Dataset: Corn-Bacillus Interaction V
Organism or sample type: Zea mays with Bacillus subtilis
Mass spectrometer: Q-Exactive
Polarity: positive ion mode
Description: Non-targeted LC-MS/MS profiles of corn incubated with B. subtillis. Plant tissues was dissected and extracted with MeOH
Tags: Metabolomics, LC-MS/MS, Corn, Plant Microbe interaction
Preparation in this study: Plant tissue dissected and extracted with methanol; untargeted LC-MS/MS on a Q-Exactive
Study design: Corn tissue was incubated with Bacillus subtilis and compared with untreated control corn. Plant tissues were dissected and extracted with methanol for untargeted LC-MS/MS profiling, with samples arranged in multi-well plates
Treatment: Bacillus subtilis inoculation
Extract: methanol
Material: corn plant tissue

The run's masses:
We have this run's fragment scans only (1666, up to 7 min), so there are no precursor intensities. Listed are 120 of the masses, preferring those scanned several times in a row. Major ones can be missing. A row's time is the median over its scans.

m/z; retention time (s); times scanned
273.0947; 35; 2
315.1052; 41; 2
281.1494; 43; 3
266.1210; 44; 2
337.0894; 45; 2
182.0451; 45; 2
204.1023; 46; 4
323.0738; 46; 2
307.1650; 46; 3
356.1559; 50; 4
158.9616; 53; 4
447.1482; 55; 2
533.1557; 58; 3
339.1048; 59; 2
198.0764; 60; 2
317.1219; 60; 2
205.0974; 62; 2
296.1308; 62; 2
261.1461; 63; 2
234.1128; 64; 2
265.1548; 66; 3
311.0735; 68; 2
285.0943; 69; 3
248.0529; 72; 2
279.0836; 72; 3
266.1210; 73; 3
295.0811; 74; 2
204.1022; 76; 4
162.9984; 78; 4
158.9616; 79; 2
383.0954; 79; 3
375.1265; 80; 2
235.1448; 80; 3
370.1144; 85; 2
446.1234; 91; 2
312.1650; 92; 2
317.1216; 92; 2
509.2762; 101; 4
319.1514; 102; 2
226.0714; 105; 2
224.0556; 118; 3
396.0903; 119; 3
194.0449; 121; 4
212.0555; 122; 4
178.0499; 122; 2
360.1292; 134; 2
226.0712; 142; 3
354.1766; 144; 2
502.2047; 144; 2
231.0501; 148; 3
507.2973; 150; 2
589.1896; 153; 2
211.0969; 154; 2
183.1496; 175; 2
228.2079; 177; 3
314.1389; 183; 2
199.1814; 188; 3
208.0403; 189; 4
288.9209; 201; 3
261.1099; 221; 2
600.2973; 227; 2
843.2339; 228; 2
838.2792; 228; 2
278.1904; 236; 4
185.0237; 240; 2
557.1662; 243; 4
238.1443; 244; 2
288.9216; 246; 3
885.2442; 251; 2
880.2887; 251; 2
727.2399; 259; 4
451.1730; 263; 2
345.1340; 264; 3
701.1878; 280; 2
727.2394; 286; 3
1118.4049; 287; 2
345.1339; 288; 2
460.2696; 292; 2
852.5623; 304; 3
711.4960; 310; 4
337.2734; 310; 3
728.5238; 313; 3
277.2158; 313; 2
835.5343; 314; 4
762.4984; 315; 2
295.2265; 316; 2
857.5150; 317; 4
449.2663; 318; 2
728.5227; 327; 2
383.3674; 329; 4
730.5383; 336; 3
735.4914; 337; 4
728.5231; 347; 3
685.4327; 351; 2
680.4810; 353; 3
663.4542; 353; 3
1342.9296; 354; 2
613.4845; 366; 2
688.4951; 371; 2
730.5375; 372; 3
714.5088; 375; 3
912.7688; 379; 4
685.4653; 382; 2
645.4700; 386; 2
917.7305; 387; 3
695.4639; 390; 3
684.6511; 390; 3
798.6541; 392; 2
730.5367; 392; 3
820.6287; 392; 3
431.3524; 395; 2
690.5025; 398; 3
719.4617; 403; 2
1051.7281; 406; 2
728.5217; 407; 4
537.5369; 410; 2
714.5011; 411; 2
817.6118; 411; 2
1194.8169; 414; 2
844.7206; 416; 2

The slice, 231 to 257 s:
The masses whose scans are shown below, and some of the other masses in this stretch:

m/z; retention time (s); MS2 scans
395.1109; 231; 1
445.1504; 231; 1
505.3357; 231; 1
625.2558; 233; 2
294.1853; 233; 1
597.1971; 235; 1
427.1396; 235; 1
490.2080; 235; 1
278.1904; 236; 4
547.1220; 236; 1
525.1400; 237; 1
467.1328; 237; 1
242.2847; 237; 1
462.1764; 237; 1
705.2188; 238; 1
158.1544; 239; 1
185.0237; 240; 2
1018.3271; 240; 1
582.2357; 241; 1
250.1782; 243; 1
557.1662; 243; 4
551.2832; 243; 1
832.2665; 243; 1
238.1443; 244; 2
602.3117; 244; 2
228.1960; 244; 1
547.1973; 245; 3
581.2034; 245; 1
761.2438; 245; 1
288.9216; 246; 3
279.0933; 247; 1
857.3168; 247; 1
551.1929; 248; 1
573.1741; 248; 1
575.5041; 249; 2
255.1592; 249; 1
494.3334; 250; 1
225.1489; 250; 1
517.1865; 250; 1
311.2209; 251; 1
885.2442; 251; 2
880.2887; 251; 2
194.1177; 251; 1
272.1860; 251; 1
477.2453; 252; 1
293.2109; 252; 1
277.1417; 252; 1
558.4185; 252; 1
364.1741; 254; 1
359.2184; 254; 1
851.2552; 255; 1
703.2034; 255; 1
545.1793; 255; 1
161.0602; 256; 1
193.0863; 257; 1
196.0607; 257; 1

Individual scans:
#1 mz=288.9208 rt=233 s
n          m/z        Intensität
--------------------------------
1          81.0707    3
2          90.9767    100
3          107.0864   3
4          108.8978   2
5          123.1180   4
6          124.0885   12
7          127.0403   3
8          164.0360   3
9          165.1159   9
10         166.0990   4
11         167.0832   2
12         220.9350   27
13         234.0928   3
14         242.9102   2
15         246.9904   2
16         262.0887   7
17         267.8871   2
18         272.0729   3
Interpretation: Reads as inorganic or metal-containing ion. Confidence 0.80.

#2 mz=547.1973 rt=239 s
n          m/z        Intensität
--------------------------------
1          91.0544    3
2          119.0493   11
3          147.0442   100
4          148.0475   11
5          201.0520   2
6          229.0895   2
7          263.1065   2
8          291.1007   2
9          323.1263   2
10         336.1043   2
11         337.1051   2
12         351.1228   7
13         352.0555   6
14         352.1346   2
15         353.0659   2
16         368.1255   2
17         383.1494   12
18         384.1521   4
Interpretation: C31H31O9+; most likely C31H30O9 as [M+H]+. No structure assigned. Confidence 0.74.
Annotated peaks: 119.0493: C8H7O+; 147.0442: C9H7O2+; 351.1228: C21H19O5+ (loss of C10H12O4); 383.1494: C22H23O6+ (loss of C9H8O3)

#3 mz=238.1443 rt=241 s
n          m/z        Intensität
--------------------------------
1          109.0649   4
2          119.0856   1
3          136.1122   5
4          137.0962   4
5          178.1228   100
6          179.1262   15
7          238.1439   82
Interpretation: C13H20NO3+; most likely C13H19NO3 as [M+H]+. No structure assigned. Confidence 0.77.
Annotated peaks: 136.1122: C9H14N+ (loss of C4H6O3); 178.1228: C11H16NO+ (loss of C2H4O2); 238.1439: precursor

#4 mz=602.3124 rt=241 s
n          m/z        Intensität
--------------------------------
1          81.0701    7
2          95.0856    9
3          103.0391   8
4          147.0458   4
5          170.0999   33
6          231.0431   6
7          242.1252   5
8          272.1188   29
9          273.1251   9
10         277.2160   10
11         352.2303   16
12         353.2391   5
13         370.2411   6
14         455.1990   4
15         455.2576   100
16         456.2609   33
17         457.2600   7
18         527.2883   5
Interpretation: Best ion formula, uncertain: C28H48N3O9S+. This ion alone may not settle the call. Confidence 0.62.
Annotated peaks: 81.0701: C6H9+; 95.0856: C7H11+; 103.0391: C4H7O3+; 170.0999: C9H16NS+; 272.1188: C18H14N3+; 277.2160: C18H29O2+; 352.2303: C20H34NO2S+; 370.2411: C20H36NO3S+; 455.2576: C23H39N2O5S+ (loss of C5H9NO4)

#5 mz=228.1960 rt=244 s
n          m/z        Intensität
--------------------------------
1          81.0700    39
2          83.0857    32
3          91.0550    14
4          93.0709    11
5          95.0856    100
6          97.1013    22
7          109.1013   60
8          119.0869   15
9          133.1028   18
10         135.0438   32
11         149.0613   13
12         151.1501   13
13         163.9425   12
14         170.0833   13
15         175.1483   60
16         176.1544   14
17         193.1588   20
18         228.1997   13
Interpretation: Composition C13H26NO2+; not identified further. Confidence 1.00. Likely class: Fatty Acyls.
Annotated peaks: 81.0700: C6H9+ (loss of C7H17NO2); 83.0857: C6H11+ (loss of C7H15NO2); 91.0550: C7H7+; 93.0709: C7H9+; 95.0856: C7H11+ (loss of C6H15NO2); 97.1013: C7H13+ (loss of C6H13NO2); 109.1013: C8H13+ (loss of C5H13NO2); 175.1483: C13H19+ (loss of 2 H2O + NH3); 193.1588: C13H21O+ (loss of H2O + NH3)

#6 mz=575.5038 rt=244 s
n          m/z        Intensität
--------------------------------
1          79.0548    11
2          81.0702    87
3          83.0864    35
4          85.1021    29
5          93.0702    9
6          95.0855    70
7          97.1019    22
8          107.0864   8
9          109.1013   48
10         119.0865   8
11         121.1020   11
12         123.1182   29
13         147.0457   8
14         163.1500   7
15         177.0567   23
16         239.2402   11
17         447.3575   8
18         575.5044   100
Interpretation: C37H67O4+; most likely C37H68O5 as [M+H-H2O]+. No structure assigned. Confidence 0.89. Likely class: Glycerolipids. A better scan would help confirm this.
Annotated peaks: 79.0548: C6H7+; 81.0702: C6H9+; 83.0864: C6H11+; 85.1021: C6H13+; 93.0702: C7H9+; 95.0855: C7H11+; 97.1019: C7H13+; 107.0864: C8H11+; 109.1013: C8H13+; 119.0865: C9H11+; 121.1020: C9H13+; 575.5044: precursor

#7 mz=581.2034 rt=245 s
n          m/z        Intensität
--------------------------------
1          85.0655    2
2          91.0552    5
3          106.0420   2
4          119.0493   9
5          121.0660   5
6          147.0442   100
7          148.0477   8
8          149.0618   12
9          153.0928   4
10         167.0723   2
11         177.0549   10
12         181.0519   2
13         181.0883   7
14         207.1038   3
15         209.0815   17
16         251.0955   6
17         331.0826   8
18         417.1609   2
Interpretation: Best ion formula, uncertain: C31H33O11+. Confidence 0.51.
Annotated peaks: 91.0552: C7H7+; 119.0493: C8H7O+; 147.0442: C9H7O2+; 177.0549: C10H9O3+; 209.0815: C11H13O4+; 331.0826: C17H15O7+

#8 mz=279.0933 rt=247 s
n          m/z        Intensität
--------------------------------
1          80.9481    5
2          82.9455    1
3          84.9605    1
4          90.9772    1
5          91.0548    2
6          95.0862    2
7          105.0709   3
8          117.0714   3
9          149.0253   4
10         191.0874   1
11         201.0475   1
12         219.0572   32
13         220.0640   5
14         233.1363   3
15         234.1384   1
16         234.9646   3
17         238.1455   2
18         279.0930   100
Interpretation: Best ion formula, uncertain: C18H16OP+.

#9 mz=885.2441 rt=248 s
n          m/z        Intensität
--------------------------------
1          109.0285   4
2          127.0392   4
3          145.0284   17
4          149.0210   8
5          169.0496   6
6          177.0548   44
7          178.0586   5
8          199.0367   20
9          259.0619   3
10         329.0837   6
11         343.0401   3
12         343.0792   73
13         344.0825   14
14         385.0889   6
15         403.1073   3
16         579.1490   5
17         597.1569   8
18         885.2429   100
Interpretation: Tentatively COc1cc(C=CC(=O)OCC2OC(COC(C)=O)(OC3OC(COC(C)=O)C(O)C(OC(C)=O)C3OC(C)=O)C(OC(=O)C=Cc3ccc(O)c(OC)c3)C2O)ccc1O or a related isomer (C40H46O21, [M+Na]+). Confidence 0.53. Likely class: Carboxylic acids and derivatives.
Annotated peaks: 109.0285: C6H5O2+; 127.0392: C6H7O3+; 145.0284: C9H5O2+; 149.0210: C6H6NaO3+; 169.0496: C8H9O4+; 177.0548: C10H9O3+; 199.0367: C10H8NaO3+; 329.0837: C12H18NaO9+; 343.0792: C16H16NaO7+; 385.0889: C18H18NaO8+; 597.1569: C28H30NaO13+; 885.2429: precursor

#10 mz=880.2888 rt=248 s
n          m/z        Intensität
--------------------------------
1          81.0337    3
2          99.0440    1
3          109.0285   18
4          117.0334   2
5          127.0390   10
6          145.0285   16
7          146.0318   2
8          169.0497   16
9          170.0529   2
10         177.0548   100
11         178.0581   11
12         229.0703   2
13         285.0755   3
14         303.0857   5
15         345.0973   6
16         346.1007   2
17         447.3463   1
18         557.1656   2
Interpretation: Elutes with scan 9, and the two masses fit one molecule, C40H46O21, as [M+Na]+ there and [M+NH4]+ here. Tentatively COc1cc(C=CC(=O)OCC2OC(COC(C)=O)(OC3OC(COC(C)=O)C(O)C(OC(C)=O)C3OC(C)=O)C(OC(=O)C=Cc3ccc(O)c(OC)c3)C2O)ccc1O or a related isomer (C40H46O21, [M+NH4]+). Confidence 0.53. Likely class: Carboxylic acids and derivatives.
Annotated peaks: 109.0285: C6H5O2+; 127.0390: C6H7O3+; 145.0285: C9H5O2+; 169.0497: C8H9O4+; 177.0548: C10H9O3+; 303.0857: C16H15O6+; 345.0973: C18H17O7+

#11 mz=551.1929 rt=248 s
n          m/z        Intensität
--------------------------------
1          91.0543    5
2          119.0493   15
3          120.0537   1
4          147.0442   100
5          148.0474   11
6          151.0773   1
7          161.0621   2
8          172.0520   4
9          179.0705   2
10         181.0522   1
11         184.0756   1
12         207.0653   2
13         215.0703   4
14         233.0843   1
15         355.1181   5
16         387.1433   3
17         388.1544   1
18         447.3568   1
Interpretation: Best ion formula, uncertain: C30H31O10+. This ion alone may not settle the call. Confidence 0.75.
Annotated peaks: 91.0543: C7H7+; 119.0493: C8H7O+; 147.0442: C9H7O2+; 215.0703: C13H11O3+; 355.1181: C20H19O6+ (loss of C10H12O4)

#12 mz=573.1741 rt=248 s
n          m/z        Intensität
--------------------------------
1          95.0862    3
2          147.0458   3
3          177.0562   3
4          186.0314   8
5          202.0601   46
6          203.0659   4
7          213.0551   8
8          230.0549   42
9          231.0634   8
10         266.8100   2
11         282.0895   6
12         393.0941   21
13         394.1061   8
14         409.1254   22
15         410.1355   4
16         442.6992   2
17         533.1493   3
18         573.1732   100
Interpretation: C30H30NaO10+; most likely C30H30O10 as [M+Na]+. No structure assigned. Confidence 0.71.
Annotated peaks: 95.0862: C7H11+; 186.0314: C11H6O3+•; 202.0601: C10H11NaO3+•; 213.0551: C13H9O3+; 230.0549: C11H11NaO4+•; 231.0634: C11H12NaO4+; 282.0895: C17H14O4+•; 393.0941: C20H18NaO7+ (loss of C10H12O3); 394.1061: C22H18O7+•; 409.1254: C21H22NaO7+ (loss of C9H8O3); 573.1732: precursor

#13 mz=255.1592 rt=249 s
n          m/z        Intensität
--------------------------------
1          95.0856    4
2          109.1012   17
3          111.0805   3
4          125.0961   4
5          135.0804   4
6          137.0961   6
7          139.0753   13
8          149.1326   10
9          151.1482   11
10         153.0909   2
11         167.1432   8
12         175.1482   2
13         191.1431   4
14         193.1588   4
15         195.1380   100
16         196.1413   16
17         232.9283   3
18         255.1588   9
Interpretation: C14H23O4+; most likely C14H22O4 as [M+H]+. No structure assigned. Confidence 0.90.
Annotated peaks: 95.0856: C7H11+ (loss of C7H12O4); 109.1012: C8H13+ (loss of C6H10O4); 125.0961: C8H13O+ (loss of C6H10O3); 137.0961: C9H13O+ (loss of C5H10O3); 139.0753: C8H11O2+ (loss of C6H12O2); 149.1326: C11H17+ (loss of C3H6O4); 151.1482: C11H19+ (loss of C3H4O4); 167.1432: C11H19O+ (loss of C3H4O3); 191.1431: C13H19O+ (loss of CH2O2 + H2O); 195.1380: C12H19O2+ (loss of C2H4O2); 255.1588: precursor

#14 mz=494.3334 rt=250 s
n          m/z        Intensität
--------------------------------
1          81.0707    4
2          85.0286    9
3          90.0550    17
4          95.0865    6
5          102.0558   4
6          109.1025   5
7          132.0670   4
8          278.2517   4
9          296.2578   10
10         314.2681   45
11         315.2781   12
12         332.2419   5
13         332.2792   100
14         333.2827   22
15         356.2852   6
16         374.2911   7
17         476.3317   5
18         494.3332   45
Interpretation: C24H48NO9+; most likely C24H47NO9 as [M+H]+. No structure assigned. Confidence 0.85.
Annotated peaks: 85.0286: C4H5O2+; 90.0550: C3H8NO2+; 95.0865: C7H11+; 102.0558: C4H8NO2+; 296.2578: C18H34NO2+ (loss of C6H14O7); 314.2681: C18H36NO3+ (loss of C6H12O6); 332.2419: C17H34NO5+ (loss of C7H14O4); 332.2792: C18H38NO4+ (loss of C6H10O5); 374.2911: C20H40NO5+ (loss of C4H8O4); 494.3332: precursor

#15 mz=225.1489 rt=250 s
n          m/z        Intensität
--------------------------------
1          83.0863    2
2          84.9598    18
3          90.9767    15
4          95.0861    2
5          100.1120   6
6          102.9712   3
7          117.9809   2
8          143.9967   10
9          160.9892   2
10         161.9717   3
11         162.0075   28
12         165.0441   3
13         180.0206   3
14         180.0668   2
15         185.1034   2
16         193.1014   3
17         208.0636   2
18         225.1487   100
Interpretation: Best ion formula, uncertain: C13H21O3+. A better scan would help confirm this.

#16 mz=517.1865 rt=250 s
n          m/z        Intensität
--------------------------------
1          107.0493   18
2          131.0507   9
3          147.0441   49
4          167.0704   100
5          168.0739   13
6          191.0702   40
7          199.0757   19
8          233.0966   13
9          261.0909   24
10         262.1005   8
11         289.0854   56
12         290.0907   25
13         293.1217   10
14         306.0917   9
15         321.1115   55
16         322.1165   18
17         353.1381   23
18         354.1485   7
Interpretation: C30H29O8+; most likely C30H28O8 as [M+H]+. No structure assigned. Confidence 0.79.
Annotated peaks: 107.0493: C7H7O+; 147.0441: C9H7O2+; 167.0704: C9H11O3+; 191.0702: C11H11O3+; 199.0757: C13H11O2+; 233.0966: C17H13O+; 261.0909: C18H13O2+; 289.0854: C19H13O3+; 321.1115: C20H17O4+ (loss of C10H12O4); 353.1381: C21H21O5+ (loss of C9H8O3)

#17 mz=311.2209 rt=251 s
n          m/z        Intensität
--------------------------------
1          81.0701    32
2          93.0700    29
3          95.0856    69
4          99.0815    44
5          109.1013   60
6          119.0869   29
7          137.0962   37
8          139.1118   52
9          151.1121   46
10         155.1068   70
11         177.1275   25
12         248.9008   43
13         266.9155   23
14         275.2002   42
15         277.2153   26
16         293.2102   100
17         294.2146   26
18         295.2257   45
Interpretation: Composition C18H31O4+; not identified further. Confidence 1.00.
Annotated peaks: 81.0701: C6H9+; 93.0700: C7H9+; 95.0856: C7H11+; 99.0815: C6H11O+; 109.1013: C8H13+; 137.0962: C9H13O+ (loss of C9H18O3); 139.1118: C9H15O+ (loss of C9H16O3); 151.1121: C10H15O+ (loss of C8H16O3); 155.1068: C9H15O2+ (loss of C9H16O2); 177.1275: C12H17O+ (loss of C6H14O3); 275.2002: C18H27O2+ (loss of 2 H2O); 293.2102: C18H29O3+ (loss of H2O)

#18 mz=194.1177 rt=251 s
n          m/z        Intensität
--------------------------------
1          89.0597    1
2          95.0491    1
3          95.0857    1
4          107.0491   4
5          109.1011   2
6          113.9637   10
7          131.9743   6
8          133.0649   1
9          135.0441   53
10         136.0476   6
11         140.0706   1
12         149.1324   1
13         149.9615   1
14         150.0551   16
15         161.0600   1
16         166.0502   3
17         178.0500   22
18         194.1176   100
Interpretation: C11H16NO2+; most likely C11H15NO2 as [M+H]+. No structure assigned. Confidence 0.73.
Annotated peaks: 107.0491: C7H7O+ (loss of C4H9NO); 109.1011: C8H13+ (loss of C3H3NO2); 135.0441: C8H7O2+ (loss of C3H9N); 150.0551: C8H8NO2+ (loss of C3H8); 194.1176: precursor

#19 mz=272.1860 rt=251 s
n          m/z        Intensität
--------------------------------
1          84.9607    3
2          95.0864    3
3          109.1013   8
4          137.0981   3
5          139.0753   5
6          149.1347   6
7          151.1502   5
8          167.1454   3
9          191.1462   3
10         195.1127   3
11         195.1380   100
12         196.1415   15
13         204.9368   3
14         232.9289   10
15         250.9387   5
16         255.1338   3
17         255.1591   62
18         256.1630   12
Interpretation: Elutes with scan 13, and together they fit one molecule, C14H22O4, as [M+H]+ there and [M+NH4]+ here. The ion is then C14H26NO4+.
Annotated peaks: 109.1013: C8H13+ (loss of C6H13NO4); 139.0753: C8H11O2+ (loss of C6H15NO2); 195.1380: C12H19O2+ (loss of C2H7NO2); 255.1591: C14H23O4+ (loss of NH3)

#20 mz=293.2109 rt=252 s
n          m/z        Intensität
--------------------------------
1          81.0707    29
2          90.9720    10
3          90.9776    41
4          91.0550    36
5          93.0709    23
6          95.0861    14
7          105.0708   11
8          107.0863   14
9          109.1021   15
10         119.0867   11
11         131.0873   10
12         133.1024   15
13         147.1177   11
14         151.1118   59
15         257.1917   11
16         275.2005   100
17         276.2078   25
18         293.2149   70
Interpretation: Precursor loses H2O to 275.2005. Fragments with one fitting formula: 151.1118 C10H15O+, 147.1177 C11H15+, 107.0863 C8H11+, 95.0861 C7H11+, 91.0550 C7H7+. Commonly read as 91.0550 (benzyl or tropylium), though other structures fit. Formula: undetermined. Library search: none.

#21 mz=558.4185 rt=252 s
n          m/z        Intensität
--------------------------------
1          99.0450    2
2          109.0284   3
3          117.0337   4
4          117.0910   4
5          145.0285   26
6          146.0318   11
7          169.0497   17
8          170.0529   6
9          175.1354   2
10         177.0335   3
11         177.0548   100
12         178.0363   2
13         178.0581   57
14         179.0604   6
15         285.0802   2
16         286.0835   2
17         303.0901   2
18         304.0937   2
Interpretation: [M+NH4]+ of C27H56O10; best candidate, uncertain: PPG (9), CC(O)COC(C)COC(C)COC(C)COC(C)COC(C)COC(C)COC(C)COC(C)CO. Confidence 0.53.
Ranked candidates for C27H56O10 [M+NH4]+: PPG (9), CC(O)COC(C)COC(C)COC(C)COC(C)COC(C)COC(C)COC(C)COC(C)CO (53%); other (47%)
Annotated peaks: 117.0910: C6H13O2+; 145.0285: C9H5O2+; 169.0497: C8H9O4+; 177.0548: C10H9O3+

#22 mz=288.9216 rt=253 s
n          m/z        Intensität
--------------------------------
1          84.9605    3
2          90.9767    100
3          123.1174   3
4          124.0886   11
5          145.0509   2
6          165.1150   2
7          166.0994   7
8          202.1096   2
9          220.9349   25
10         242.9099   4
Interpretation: Reads as inorganic or metal-containing ion. Confidence 0.80.

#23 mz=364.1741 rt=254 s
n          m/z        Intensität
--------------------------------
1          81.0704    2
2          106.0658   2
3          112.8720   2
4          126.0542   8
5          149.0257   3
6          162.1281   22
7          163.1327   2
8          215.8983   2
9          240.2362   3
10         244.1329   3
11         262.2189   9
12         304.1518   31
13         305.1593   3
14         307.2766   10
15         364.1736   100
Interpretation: Best ion formula, uncertain: C17H27NNaO6+. Confidence 0.71.
Annotated peaks: 81.0704: C6H9+; 106.0658: C7H8N+; 126.0542: C6H8NO2+; 162.1281: C11H16N+; 244.1329: C15H18NO2+; 304.1518: C15H23NNaO4+ (loss of C2H4O2); 364.1736: precursor

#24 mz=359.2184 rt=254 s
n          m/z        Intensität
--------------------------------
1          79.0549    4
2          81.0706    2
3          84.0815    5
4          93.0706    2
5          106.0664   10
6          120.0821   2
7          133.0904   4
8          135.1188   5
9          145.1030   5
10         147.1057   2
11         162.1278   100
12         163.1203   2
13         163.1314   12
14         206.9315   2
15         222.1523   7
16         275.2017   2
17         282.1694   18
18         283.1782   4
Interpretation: Best ion formula, uncertain: C17H31N2O6+. This ion alone may not settle the call. Confidence 0.70.
Annotated peaks: 84.0815: C5H10N+; 162.1278: C11H16N+ (loss of C6H15NO6); 282.1694: C15H24NO4+ (loss of C2H7NO2)

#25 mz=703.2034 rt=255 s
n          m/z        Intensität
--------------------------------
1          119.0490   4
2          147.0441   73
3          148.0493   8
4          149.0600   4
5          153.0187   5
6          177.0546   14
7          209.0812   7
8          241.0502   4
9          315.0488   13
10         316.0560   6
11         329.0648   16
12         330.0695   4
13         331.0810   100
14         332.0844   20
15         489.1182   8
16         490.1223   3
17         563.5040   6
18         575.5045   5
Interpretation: Best ion formula, uncertain: C37H35O14+. Confidence 0.51.
Annotated peaks: 119.0490: C8H7O+; 147.0441: C9H7O2+; 153.0187: C7H5O4+; 177.0546: C10H9O3+; 209.0812: C11H13O4+; 315.0488: C16H11O7+; 329.0648: C17H13O7+; 331.0810: C17H15O7+; 489.1182: C27H21O9+

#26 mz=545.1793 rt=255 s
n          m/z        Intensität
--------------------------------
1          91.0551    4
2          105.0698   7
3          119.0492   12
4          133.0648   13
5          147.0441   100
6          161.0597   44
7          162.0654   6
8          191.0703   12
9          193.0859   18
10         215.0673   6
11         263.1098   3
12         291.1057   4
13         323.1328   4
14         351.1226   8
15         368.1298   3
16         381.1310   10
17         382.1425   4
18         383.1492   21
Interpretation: C29H30NaO9+; most likely C29H30O9 as [M+Na]+. No structure assigned. A better scan would help confirm this. Confidence 0.73.
Annotated peaks: 105.0698: C8H9+; 119.0492: C8H7O+; 133.0648: C9H9O+; 147.0441: C9H7O2+; 161.0597: C10H9O2+; 191.0703: C11H11O3+; 193.0859: C11H13O3+; 215.0673: C11H12NaO3+; 291.1057: C10H20NaO8+; 351.1226: C21H19O5+ (loss of C8H11NaO4); 381.1310: C20H22NaO6+ (loss of C9H8O3); 383.1492: C22H23O6+ (loss of C7H7NaO3)

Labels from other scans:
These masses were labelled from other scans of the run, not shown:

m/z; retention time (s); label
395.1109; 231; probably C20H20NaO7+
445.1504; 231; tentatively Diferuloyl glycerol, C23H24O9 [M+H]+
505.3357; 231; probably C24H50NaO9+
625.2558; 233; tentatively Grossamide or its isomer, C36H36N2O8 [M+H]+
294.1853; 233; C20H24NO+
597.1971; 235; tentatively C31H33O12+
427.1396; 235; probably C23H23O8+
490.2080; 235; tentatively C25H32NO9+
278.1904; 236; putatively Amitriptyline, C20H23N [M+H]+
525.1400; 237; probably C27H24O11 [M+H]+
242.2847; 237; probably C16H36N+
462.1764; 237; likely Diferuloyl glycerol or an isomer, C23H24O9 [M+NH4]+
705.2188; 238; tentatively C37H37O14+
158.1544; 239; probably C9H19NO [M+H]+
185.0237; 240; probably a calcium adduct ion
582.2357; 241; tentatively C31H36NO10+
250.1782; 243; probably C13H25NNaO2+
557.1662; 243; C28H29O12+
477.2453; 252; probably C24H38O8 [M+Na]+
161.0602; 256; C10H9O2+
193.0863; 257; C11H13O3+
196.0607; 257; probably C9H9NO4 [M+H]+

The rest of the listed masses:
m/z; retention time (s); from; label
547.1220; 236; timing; probably [M+Na]+ of the molecule that gives 525.1400 (C27H24O11)
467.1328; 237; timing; probably [M+Na]+ of the molecule that gives 462.1764 (likely Diferuloyl glycerol or an isomer)
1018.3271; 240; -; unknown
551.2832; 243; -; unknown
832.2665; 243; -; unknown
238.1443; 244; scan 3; probably C13H19NO3 [M+H]+
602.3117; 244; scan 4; tentatively C28H48N3O9S+
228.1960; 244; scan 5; C13H26NO2+
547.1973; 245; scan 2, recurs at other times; probably C31H30O9 [M+H]+ (perhaps background, or a peak's tail)
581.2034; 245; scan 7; tentatively C31H33O11+
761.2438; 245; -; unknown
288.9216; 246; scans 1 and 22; probably an inorganic or metal-containing ion
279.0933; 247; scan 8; tentatively C18H16OP+
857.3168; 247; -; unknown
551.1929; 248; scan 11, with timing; probably [M+H]+ of the molecule that gives 573.1741 (C30H30O10)
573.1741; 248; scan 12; probably C30H30O10 [M+Na]+
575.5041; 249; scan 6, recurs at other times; probably C37H68O5 [M+H-H2O]+ (perhaps background, or a peak's tail)
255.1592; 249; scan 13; probably C14H22O4 [M+H]+
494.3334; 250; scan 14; probably C24H47NO9 [M+H]+
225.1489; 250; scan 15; tentatively C13H21O3+
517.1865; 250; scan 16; probably C30H28O8 [M+H]+
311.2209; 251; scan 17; C18H31O4+
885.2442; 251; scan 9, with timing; probably [M+Na]+ of the molecule that gives 880.2887 (C40H46O21)
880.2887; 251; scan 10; tentatively COc1cc(C=CC(=O)OCC2OC(COC(C)=O)(OC3OC(COC(C)=O)C(O)C(OC(C)=O)C3OC(C)=O)C(OC(=O)C=Cc3ccc(O)c(OC)c3)C2O)ccc1O or an isomer, C40H46O21 [M+NH4]+
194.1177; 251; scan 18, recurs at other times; probably C11H15NO2 [M+H]+ (perhaps background, or a peak's tail)
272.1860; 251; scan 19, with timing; probably [M+NH4]+ of the molecule that gives 255.1592 (C14H22O4)
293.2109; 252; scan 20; unknown
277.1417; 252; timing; probably [M+Na]+ of the molecule that gives 255.1592 (C14H22O4)
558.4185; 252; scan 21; tentatively PPG (9), C27H56O10 [M+NH4]+, usually a lab contaminant
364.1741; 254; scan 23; tentatively C17H27NNaO6+
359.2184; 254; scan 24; tentatively C17H31N2O6+
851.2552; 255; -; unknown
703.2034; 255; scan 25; tentatively C37H35O14+
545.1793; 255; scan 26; probably C29H30O9 [M+Na]+

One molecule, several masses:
- At 237 s, 2 masses probably come from one molecule, C27H24O11: 525.1400 [M+H]+ and 547.1220 [M+Na]+.
- At 237 s, 2 masses probably come from one molecule, likely Diferuloyl glycerol or an isomer (C23H24O9): 462.1764 [M+NH4]+ and 467.1328 [M+Na]+.
- At 248 s, 2 masses probably come from one molecule, C30H30O10: 573.1741 [M+Na]+ and 551.1929 [M+H]+.
- At 249 s, 3 masses probably come from one molecule, C14H22O4: 255.1592 [M+H]+, 277.1417 [M+Na]+ and 272.1860 [M+NH4]+.
- At 251 s, 2 masses probably come from one molecule, tentatively COc1cc(C=CC(=O)OCC2OC(COC(C)=O)(OC3OC(COC(C)=O)C(O)C(OC(C)=O)C3OC(C)=O)C(OC(=O)C=Cc3ccc(O)c(OC)c3)C2O)ccc1O or an isomer (C40H46O21): 880.2887 [M+NH4]+ and 885.2442 [M+Na]+.